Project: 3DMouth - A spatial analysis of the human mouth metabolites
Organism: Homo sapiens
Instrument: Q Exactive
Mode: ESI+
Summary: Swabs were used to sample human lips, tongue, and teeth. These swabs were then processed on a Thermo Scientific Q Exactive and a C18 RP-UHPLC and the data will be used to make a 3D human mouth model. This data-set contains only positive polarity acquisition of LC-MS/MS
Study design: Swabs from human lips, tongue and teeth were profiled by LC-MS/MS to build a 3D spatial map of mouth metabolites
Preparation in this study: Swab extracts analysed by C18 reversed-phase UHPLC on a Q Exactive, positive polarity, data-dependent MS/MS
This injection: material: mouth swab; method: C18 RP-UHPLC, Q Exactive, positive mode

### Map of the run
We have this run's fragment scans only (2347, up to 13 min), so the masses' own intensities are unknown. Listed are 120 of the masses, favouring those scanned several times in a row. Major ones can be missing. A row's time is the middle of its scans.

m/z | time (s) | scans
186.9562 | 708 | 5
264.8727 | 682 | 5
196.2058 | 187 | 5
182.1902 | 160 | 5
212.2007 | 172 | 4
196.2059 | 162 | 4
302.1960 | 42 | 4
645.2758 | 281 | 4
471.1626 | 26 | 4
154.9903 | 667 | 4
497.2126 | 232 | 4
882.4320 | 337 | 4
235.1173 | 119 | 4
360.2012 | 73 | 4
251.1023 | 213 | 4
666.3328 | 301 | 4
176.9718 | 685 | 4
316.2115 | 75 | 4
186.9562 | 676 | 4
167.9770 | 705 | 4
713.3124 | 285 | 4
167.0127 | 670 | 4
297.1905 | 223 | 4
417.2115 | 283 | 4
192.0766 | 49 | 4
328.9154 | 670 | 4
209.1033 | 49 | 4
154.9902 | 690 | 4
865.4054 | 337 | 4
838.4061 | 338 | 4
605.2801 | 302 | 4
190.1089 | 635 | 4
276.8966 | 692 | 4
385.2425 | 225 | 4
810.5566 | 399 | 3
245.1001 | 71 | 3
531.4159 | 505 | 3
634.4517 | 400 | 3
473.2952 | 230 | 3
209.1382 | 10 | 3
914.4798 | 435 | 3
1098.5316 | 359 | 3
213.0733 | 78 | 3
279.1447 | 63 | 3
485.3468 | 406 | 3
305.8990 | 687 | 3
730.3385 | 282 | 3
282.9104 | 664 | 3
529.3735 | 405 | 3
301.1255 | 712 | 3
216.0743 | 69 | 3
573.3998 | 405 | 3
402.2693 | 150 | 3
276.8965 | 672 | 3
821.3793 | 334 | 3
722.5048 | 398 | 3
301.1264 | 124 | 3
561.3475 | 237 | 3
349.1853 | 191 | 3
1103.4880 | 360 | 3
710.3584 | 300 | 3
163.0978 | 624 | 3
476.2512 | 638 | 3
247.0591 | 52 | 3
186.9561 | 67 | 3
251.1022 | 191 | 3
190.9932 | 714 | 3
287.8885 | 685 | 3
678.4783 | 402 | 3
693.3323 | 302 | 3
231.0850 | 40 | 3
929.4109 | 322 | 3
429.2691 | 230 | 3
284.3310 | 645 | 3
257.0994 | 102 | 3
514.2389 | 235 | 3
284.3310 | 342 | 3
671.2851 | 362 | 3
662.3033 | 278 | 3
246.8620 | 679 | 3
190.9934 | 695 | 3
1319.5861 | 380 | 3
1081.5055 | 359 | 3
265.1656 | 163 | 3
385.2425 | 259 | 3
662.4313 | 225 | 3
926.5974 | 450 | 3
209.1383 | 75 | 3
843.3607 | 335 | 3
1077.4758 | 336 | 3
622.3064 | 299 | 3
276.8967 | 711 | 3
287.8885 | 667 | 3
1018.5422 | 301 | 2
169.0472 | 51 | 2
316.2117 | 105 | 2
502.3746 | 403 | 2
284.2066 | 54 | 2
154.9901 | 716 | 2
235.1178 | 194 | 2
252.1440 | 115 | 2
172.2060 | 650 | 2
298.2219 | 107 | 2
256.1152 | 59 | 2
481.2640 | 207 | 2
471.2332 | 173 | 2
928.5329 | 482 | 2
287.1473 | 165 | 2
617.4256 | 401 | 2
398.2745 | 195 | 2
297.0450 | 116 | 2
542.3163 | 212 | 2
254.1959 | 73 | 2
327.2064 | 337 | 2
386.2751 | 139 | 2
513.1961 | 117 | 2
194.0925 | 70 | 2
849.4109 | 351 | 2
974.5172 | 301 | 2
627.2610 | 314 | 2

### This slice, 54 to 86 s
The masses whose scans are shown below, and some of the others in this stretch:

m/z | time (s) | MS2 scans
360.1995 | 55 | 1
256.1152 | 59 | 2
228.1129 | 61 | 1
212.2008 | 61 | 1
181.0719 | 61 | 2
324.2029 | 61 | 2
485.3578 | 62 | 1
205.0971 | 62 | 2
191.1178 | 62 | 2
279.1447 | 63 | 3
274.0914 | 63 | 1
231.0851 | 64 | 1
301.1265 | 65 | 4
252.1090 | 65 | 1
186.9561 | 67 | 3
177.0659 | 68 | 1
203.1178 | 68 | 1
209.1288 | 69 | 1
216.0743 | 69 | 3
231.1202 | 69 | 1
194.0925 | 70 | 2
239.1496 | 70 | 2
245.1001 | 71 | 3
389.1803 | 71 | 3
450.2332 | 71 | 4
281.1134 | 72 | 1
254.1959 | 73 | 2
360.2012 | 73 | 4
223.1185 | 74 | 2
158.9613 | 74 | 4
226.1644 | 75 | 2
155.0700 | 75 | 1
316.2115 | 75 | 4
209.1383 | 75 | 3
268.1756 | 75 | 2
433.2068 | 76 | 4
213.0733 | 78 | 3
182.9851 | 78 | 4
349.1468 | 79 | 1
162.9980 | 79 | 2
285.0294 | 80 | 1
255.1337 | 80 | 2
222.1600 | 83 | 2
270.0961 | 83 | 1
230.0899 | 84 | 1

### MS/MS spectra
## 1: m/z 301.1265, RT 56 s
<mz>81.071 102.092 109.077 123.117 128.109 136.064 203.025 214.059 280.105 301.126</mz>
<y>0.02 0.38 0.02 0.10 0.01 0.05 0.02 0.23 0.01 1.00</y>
C13H18N4NaO3+; most likely C13H18N4O3 as [M+Na]+. No structure assigned. This ion alone may not settle the call. Confidence 0.82.
Peak assignments:
- 81.071 C6H9+
- 102.092 C5H12NO+ (C8H6N3NaO2 lost)
- 109.077 C6H9N2+ (C7H9N2NaO3 lost)
- 123.117 C9H15+ (C4H3N4NaO3 lost)
- 214.059 C9H9N3NaO2+ (C4H9NO lost)
- 301.126 C13H18N4NaO3+ precursor

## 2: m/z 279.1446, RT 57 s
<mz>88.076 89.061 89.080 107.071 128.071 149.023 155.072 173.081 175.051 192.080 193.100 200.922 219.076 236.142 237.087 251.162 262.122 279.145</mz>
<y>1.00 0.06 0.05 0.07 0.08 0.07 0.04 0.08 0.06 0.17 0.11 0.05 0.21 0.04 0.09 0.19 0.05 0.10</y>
Appears at about the same time as scan 1, and the two masses fit one molecule, C13H18N4O3, as [M+Na]+ there and [M+H]+ here. The ion is then C13H19N4O3+.
Peak assignments:
- 88.076 C4H10NO+ (C9H9N3O2 lost)
- 107.071 C4H11O3+ (C9H8N4 lost)
- 128.071 C6H10NO2+ (C7H9N3O lost)
- 149.023 C8H5O3+ (C5H14N4 lost)
- 175.051 C9H7N2O2+ (C4H12N2O lost)
- 219.076 C11H11N2O3+ (C2H8N2 lost)
- 279.145 C13H19N4O3+ precursor

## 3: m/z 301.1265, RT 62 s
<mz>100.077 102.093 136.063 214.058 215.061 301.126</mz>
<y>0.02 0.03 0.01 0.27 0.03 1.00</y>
C13H18N4NaO3+; most likely C13H18N4O3 as [M+Na]+. No structure assigned. This ion alone may not settle the call. Confidence 0.82.
Peak assignments:
- 100.077 C5H10NO+
- 102.093 C5H12NO+ (C8H6N3NaO2 lost)
- 214.058 C9H9N3NaO2+ (C4H9NO lost)
- 301.126 C13H18N4NaO3+ precursor

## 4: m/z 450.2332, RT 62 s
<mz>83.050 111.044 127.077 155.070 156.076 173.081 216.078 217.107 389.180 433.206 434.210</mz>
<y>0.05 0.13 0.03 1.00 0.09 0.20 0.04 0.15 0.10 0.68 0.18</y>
Likely 1,4,7,14,17,20-hexaoxacyclohexacosane-8,13,21,26-tetrone, O=C1CCCCC(=O)OCCOCCOC(=O)CCCCC(=O)OCCOCCO1 (C20H32O10, [M+NH4]+). Confidence 0.74. Likely class: Carboxylic acids and derivatives.
Peak assignments:
- 83.050 C5H7O+
- 111.044 C6H7O2+
- 217.107 C10H17O5+
- 389.180 C18H29O9+ (C2H7NO lost)
- 433.206 C20H33O10+ (NH3 lost)
Candidates for C20H32O10 [M+NH4]+, with the chance of each:
- 1,4,7,14,17,20-hexaoxacyclohexacosane-8,13,21,26-tetrone, O=C1CCCCC(=O)OCCOCCOC(=O)CCCCC(=O)OCCOCCO1, p=0.74
- other, p=0.26

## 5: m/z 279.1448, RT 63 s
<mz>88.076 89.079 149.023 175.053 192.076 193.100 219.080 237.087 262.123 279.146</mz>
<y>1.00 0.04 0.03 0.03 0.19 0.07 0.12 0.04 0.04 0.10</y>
Elutes with scan 1, and together they fit one molecule, C13H18N4O3, as [M+Na]+ there and [M+H]+ here. The ion is then C13H19N4O3+.
Peak assignments:
- 88.076 C4H10NO+ (C9H9N3O2 lost)
- 192.076 C9H10N3O2+ (C4H9NO lost)
- 279.146 C13H19N4O3+ precursor

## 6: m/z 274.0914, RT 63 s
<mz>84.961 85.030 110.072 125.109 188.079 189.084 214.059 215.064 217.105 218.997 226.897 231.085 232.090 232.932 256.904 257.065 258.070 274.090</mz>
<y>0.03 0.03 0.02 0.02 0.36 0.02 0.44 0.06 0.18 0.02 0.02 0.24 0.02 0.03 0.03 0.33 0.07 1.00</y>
C10H13N5NaO3+; most likely C10H13N5O3 as [M+Na]+. No structure assigned. This ion alone may not settle the call. Confidence 0.81.
Peak assignments:
- 85.030 C4H5O2+ (C6H8N5NaO lost)
- 125.109 C7H13N2+ (C3N3NaO3 lost)
- 214.059 C9H9N3NaO2+ (CH4N2O lost)
- 231.085 C9H12N4NaO2+ (HNCO lost)
- 257.065 C10H10N4NaO3+ (NH3 lost)
- 274.090 C10H13N5NaO3+ precursor

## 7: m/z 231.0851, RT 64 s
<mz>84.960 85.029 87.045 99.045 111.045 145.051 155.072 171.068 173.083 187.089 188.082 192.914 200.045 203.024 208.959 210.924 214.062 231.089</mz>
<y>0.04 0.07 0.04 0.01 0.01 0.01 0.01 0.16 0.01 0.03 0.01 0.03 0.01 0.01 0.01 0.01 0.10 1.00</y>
Precursor loses C6H10O4 to 85.029. Small ions: 87.045 C4H7O2+, 85.029 C4H5O2+.

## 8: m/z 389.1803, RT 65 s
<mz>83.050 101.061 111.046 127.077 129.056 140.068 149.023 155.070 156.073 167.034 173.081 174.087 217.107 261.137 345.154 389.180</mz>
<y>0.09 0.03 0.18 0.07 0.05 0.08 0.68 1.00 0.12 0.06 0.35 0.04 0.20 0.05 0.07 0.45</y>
Tentatively 1,4,7,14,17-pentaoxacyclotricosane-8,13,18,23-tetrone, O=C1CCCCC(=O)OCCOC(=O)CCCCC(=O)OCCOCCO1 (C18H28O9, [M+H]+). Confidence 0.65.
Peak assignments:
- 83.050 C5H7O+
- 111.046 C6H7O2+
- 127.077 C7H11O2+
- 129.056 C6H9O3+
- 149.023 C8H5O3+
- 167.034 C8H7O4+
- 217.107 C10H17O5+ (C8H12O4 lost)
- 345.154 C16H25O8+ (C2H4O lost)
- 389.180 C18H29O9+ precursor
Candidates for C18H28O9 [M+H]+, with the chance of each:
- 1,4,7,14,17-pentaoxacyclotricosane-8,13,18,23-tetrone, O=C1CCCCC(=O)OCCOC(=O)CCCCC(=O)OCCOCCO1, p=0.65
- other, p=0.35

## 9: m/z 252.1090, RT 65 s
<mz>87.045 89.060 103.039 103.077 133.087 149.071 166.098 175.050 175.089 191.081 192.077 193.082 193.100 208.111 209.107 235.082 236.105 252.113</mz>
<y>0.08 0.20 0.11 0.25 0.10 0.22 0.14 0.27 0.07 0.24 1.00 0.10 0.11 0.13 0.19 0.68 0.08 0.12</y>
Appears at about the same time as scan 6, and the two masses fit one molecule, C10H13N5O3, as [M+Na]+ there and [M+H]+ here. The ion is then C10H14N5O3+.
Peak assignments:
- 87.045 C4H7O2+ (C6H7N5O lost)
- 89.060 C4H9O2+ (C6H5N5O lost)
- 103.039 C4H7O3+ (C6H7N5 lost)
- 103.077 C5H11O2+ (C5H3N5O lost)
- 149.071 C8H9N2O+ (C2H5N3O2 lost)
- 166.098 C8H12N3O+ (C2H2N2O2 lost)
- 175.050 C9H7N2O2+ (CH7N3O lost)
- 192.077 C9H10N3O2+ (CH4N2O lost)
- 235.082 C10H11N4O3+ (NH3 lost)

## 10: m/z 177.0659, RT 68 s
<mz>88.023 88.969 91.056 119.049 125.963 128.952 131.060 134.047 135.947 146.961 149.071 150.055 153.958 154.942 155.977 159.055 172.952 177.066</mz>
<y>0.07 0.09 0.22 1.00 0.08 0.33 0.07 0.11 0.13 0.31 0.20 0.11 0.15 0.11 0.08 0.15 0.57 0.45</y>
C9H9N2O2+; most likely C9H8N2O2 as [M+H]+. No structure assigned. Confidence 0.82.
Peak assignments:
- 91.056 C7H7+ (C2H2N2O2 lost)
- 119.049 C8H7O+ (CH2N2O lost)
- 131.060 C8H7N2+ (CH2O2 lost)
- 149.071 C8H9N2O+ (CO lost)
- 150.055 C8H8NO2+ (HCN lost)
- 159.055 C9H7N2O+ (H2O lost)
- 177.066 C9H9N2O2+ precursor

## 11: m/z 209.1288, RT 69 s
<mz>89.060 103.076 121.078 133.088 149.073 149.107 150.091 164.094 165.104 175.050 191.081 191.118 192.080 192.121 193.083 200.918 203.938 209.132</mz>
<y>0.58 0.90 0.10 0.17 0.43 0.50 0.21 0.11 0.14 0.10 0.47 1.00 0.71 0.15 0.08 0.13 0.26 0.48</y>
Tentative composition C11H17N2O2+. Confidence 0.59.
Peak assignments:
- 103.076 C5H11O2+ (C6H6N2 lost)
- 121.078 C7H9N2+ (C4H8O2 lost)
- 149.073 C8H9N2O+ (C3H8O lost)
- 149.107 C9H13N2+ (C2H4O2 lost)
- 150.091 C9H12NO+ (C2H5NO lost)
- 165.104 C9H13N2O+ (C2H4O lost)
- 191.118 C11H15N2O+ (H2O lost)

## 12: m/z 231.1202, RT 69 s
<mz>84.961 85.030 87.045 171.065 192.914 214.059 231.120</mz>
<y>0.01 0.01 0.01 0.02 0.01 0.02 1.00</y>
Tentative composition C9H20NaO5+. This scan alone may not settle the call.

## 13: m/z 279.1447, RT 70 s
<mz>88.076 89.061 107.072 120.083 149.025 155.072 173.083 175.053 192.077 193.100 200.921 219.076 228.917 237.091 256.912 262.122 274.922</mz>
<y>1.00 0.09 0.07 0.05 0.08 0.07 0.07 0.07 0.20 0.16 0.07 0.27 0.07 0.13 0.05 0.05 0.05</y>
This mass peaks at the same time as that of scan 1, and together they fit one molecule, C13H18N4O3, as [M+Na]+ there and [M+H]+ here. That would make the ion C13H19N4O3+.
Peak assignments:
- 88.076 C4H10NO+ (C9H9N3O2 lost)
- 107.072 C4H11O3+ (C9H8N4 lost)
- 120.083 C8H10N+ (C5H9N3O3 lost)
- 192.077 C9H10N3O2+ (C4H9NO lost)
- 219.076 C11H11N2O3+ (C2H8N2 lost)

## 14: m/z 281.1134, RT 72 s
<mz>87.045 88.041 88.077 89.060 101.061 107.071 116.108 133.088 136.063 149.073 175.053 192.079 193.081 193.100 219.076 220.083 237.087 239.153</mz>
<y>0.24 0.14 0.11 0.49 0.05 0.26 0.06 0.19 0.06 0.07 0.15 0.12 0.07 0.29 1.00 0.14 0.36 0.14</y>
Tentative composition C13H17N2O5+. This scan alone may not settle the call. Confidence 0.72.
Peak assignments:
- 87.045 C4H7O2+ (C9H10N2O3 lost)
- 88.041 C3H6NO2+ (C10H11NO3 lost)
- 88.077 C4H10NO+ (C9H7NO4 lost)
- 89.060 C4H9O2+ (C9H8N2O3 lost)
- 101.061 C5H9O2+ (C8H8N2O3 lost)
- 107.071 C4H11O3+ (C9H6N2O2 lost)
- 149.073 C8H9N2O+ (C5H8O4 lost)
- 193.081 C6H13N2O5+ (C7H4 lost)
- 219.076 C11H11N2O3+ (C2H6O2 lost)
- 237.087 C11H13N2O4+ (C2H4O lost)
Candidates for C13H18N2O6 [M+H-H2O]+, with the chance of each:
- Cc1ccc(NC(=O)OCCO)cc1NC(=O)OCCO, p=0.16
- other, p=0.84

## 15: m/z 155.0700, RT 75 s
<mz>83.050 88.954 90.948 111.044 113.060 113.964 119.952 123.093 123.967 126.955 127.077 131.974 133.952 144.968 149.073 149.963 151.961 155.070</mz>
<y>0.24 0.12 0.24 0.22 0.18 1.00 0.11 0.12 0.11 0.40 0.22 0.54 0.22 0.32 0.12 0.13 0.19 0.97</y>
Tentative composition C8H11O3+. This scan alone may not settle the call. Much of the strong signal is not assigned to this ion.

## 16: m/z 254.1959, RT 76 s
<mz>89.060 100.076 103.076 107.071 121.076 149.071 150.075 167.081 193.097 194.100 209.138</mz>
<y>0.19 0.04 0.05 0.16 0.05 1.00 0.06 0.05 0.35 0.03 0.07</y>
Tentative composition C11H28NO5+. This scan alone may not settle the call. Much of the strong signal is not assigned to this ion.

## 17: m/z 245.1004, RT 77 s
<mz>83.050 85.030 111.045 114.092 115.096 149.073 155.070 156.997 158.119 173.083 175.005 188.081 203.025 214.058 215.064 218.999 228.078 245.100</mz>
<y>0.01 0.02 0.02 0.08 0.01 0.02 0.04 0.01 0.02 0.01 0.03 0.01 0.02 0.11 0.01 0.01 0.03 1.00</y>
Tentative composition C10H14N4NaO2+. This scan alone may not settle the call. Confidence 0.80.
Peak assignments:
- 83.050 C5H7O+ (C5H7N4NaO lost)
- 85.030 C4H5O2+ (C6H9N4Na lost)
- 111.045 C6H7O2+ (C4H7N4Na lost)
- 114.092 C6H12NO+ (C4H2N3NaO lost)
- 149.073 C8H9N2O+ (C2H5N2NaO lost)
- 214.058 C9H9N3NaO2+ (CH5N lost)
- 245.100 C10H14N4NaO2+ precursor

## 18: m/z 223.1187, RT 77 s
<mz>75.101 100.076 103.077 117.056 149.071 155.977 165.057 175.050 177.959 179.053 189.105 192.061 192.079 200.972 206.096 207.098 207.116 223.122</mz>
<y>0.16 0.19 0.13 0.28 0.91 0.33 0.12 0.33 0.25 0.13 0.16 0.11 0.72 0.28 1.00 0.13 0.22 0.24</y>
Composition C9H19O6+; not identified further. This scan alone may not settle the call. Much of the strong signal is not assigned to this ion.

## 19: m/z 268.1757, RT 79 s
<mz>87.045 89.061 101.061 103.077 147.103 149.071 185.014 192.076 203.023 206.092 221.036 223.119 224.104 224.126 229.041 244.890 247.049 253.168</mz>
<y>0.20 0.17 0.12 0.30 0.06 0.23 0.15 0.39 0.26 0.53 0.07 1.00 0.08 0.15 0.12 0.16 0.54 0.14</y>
Tentative composition C11H26NO6+. Much of the strong signal is not assigned to this ion.

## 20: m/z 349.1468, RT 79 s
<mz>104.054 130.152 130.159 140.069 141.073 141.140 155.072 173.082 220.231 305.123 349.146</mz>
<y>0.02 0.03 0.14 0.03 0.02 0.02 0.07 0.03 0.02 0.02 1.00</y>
Small ions: 141.140 C8H17N2+, 130.159 C8H20N+.

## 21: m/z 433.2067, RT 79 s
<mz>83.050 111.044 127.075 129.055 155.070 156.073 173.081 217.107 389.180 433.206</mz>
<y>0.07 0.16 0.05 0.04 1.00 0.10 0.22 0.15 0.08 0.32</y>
Tentatively 1,4,7,14,17,20-hexaoxacyclohexacosane-8,13,21,26-tetrone, O=C1CCCCC(=O)OCCOCCOC(=O)CCCCC(=O)OCCOCCO1 (C20H32O10, [M+H]+). Confidence 0.67. Likely class: Carboxylic acids and derivatives.
Peak assignments:
- 83.050 C5H7O+
- 111.044 C6H7O2+
- 127.075 C7H11O2+
- 129.055 C6H9O3+
- 217.107 C10H17O5+
- 389.180 C18H29O9+ (C2H4O lost)
- 433.206 C20H33O10+ precursor
Candidates for C20H32O10 [M+H]+, with the chance of each:
- 1,4,7,14,17,20-hexaoxacyclohexacosane-8,13,21,26-tetrone, O=C1CCCCC(=O)OCCOCCOC(=O)CCCCC(=O)OCCOCCO1, p=0.67
- other, p=0.33

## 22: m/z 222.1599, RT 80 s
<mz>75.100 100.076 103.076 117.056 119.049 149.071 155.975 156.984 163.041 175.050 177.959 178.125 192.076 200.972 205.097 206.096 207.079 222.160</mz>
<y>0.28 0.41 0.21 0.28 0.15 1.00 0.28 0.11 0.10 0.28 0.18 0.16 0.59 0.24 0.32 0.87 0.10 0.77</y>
C12H20N3O+; most likely C12H19N3O as [M+H]+. No structure assigned. Much of the strong signal is not assigned to this ion.

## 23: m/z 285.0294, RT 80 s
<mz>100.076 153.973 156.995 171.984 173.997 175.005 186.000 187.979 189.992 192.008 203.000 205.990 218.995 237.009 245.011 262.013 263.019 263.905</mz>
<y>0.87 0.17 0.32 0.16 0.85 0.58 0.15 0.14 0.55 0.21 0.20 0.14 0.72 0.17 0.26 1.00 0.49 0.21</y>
Probably not a sample metabolite as such: iron adduct ion, FeC10H15NO5+. Confidence 0.84.

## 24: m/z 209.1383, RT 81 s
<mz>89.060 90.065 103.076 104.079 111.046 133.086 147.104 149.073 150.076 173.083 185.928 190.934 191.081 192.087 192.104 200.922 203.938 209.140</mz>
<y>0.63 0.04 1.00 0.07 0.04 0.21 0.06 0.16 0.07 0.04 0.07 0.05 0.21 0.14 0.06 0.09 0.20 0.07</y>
[M+H]+ of C9H20O5; a weak lead is COCCOCCOCCOCCO or something close to it. Confidence 0.52. Likely class: Organooxygen compounds.
Peak assignments:
- 89.060 C4H9O2+ (C5H12O3 lost)
- 103.076 C5H11O2+ (C4H10O3 lost)
- 209.140 C9H21O5+ precursor
Candidates for C9H20O5 [M+H]+, with the chance of each:
- COCCOCCOCCOCCO, p=0.34
- other, p=0.66

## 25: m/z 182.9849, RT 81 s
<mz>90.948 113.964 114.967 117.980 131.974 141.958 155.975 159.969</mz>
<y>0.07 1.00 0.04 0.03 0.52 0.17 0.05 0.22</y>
Likely inorganic or metal-containing ion. Confidence 0.80.

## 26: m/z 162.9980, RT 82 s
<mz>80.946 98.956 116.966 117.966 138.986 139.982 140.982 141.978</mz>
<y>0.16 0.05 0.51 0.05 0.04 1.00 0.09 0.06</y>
Likely inorganic or metal-containing ion. Confidence 0.80.

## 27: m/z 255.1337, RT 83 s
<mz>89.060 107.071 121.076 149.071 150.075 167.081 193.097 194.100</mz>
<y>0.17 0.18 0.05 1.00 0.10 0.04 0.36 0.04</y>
[M+H]+ of C12H18N2O4; a weak lead is Cc1ccc(NC(=O)OCCOCCO)cc1N or something close to it. Confidence 0.51. Likely class: Benzene and substituted derivatives.
Peak assignments:
- 89.060 C4H9O2+ (C8H10N2O2 lost)
- 107.071 C4H11O3+ (C8H8N2O lost)
- 121.076 C7H9N2+ (C5H10O4 lost)
- 149.071 C8H9N2O+ (C4H10O3 lost)
- 167.081 C8H11N2O2+ (C4H8O2 lost)
- 193.097 C10H13N2O2+ (C2H6O2 lost)
Candidates for C12H18N2O4 [M+H]+, with the chance of each:
- Cc1ccc(NC(=O)OCCOCCO)cc1N, p=0.39
- Cc1ccc(N)cc1NC(=O)OCCOCCO, p=0.21
- Cc1c(N)cccc1NC(=O)OCCOCCO, p=0.15
- other, p=0.25

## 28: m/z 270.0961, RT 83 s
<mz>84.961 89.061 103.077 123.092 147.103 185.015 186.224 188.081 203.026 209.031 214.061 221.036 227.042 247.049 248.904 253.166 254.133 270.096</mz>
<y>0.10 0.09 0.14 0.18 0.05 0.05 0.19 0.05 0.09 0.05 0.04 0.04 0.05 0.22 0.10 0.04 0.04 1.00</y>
Small ions: 123.092 C7H11N2+, 103.077 C5H11O2+, 89.061 C4H9O2+.

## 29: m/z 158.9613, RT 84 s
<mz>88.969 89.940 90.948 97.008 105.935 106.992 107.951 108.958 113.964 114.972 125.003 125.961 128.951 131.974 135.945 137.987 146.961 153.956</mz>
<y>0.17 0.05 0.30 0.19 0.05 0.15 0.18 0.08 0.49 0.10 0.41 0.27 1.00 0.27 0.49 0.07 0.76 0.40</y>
Likely inorganic or metal-containing ion. Confidence 0.80.

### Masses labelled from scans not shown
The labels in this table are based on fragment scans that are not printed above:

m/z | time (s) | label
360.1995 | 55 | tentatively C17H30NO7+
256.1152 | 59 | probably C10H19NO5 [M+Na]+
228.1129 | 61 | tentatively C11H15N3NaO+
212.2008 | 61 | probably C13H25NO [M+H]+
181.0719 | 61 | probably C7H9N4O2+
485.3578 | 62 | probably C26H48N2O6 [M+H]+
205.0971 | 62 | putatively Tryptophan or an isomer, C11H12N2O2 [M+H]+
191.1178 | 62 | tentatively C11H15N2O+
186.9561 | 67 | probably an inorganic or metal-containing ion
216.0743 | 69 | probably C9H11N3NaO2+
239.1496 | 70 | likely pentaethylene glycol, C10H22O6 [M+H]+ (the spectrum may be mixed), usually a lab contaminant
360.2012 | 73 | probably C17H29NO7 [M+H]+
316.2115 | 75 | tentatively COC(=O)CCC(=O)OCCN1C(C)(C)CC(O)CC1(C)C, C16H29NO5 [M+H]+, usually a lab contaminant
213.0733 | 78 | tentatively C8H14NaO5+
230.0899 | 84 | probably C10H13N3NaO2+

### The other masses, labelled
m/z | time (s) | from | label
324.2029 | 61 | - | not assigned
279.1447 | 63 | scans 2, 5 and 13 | probably C13H18N4O3 [M+H]+
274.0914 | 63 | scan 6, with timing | probably [M+Na]+ of the molecule that gives 252.1090 (C10H13N5O3)
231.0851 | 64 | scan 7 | not assigned
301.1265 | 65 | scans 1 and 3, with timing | probably [M+Na]+ of the molecule that gives 279.1447 (C13H18N4O3)
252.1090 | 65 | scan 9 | probably C10H13N5O3 [M+H]+
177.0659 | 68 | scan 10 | probably C9H8N2O2 [M+H]+
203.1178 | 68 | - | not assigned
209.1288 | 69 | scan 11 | tentatively C11H17N2O2+
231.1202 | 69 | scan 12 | tentatively C9H20NaO5+
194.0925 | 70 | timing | probably [M+NH4]+ of the molecule that gives 177.0659 (C9H8N2O2)
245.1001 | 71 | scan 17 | tentatively C10H14N4NaO2+
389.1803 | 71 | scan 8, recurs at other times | tentatively 1,4,7,14,17-pentaoxacyclotricosane-8,13,18,23-tetrone, C18H28O9 [M+H]+, usually a lab contaminant (perhaps background, or a peak's tail)
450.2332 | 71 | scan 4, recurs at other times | likely 1,4,7,14,17,20-hexaoxacyclohexacosane-8,13,21,26-tetrone, C20H32O10 [M+NH4]+, usually a lab contaminant (perhaps background, or a peak's tail)
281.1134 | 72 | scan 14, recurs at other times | tentatively C13H17N2O5+ (perhaps background, or a peak's tail)
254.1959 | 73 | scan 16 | tentatively C11H28NO5+ (the spectrum may be mixed)
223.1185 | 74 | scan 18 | probably C9H19O6+ (the spectrum may be mixed)
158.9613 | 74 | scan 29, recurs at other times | probably an inorganic or metal-containing ion (perhaps background, or a peak's tail)
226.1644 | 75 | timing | probably [M+NH4]+ of the molecule that gives 209.1383 (tentatively COCCOCCOCCOCCO or an isomer), usually a lab contaminant
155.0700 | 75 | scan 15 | tentatively C8H11O3+ (the spectrum may be mixed)
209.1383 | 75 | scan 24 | tentatively COCCOCCOCCOCCO or an isomer, C9H20O5 [M+H]+, usually a lab contaminant
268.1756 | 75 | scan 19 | tentatively C11H26NO6+ (the spectrum may be mixed)
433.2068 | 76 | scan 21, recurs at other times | tentatively 1,4,7,14,17,20-hexaoxacyclohexacosane-8,13,21,26-tetrone, C20H32O10 [M+H]+, usually a lab contaminant (perhaps background, or a peak's tail)
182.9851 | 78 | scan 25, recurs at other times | probably an inorganic or metal-containing ion (perhaps background, or a peak's tail)
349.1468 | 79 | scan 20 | not assigned
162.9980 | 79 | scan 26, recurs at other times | probably an inorganic or metal-containing ion (perhaps background, or a peak's tail)
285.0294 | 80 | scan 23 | probably an iron adduct ion
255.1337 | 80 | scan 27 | tentatively Cc1ccc(NC(=O)OCCOCCO)cc1N or an isomer, C12H18N2O4 [M+H]+
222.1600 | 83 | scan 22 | probably C12H19N3O [M+H]+ (the spectrum may be mixed)
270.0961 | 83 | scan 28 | not assigned

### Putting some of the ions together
- At 63 s, 2 masses probably come from one molecule, C13H18N4O3: 279.1447 [M+H]+ and 301.1265 [M+Na]+.
- At 65 s, 2 masses probably come from one molecule, C10H13N5O3: 252.1090 [M+H]+ and 274.0914 [M+Na]+.
- At 68 s, 2 masses probably come from one molecule, C9H8N2O2: 177.0659 [M+H]+ and 194.0925 [M+NH4]+.
- At 75 s, 2 masses probably come from one molecule, tentatively COCCOCCOCCOCCO or an isomer (C9H20O5), usually a lab contaminant: 209.1383 [M+H]+ and 226.1644 [M+NH4]+.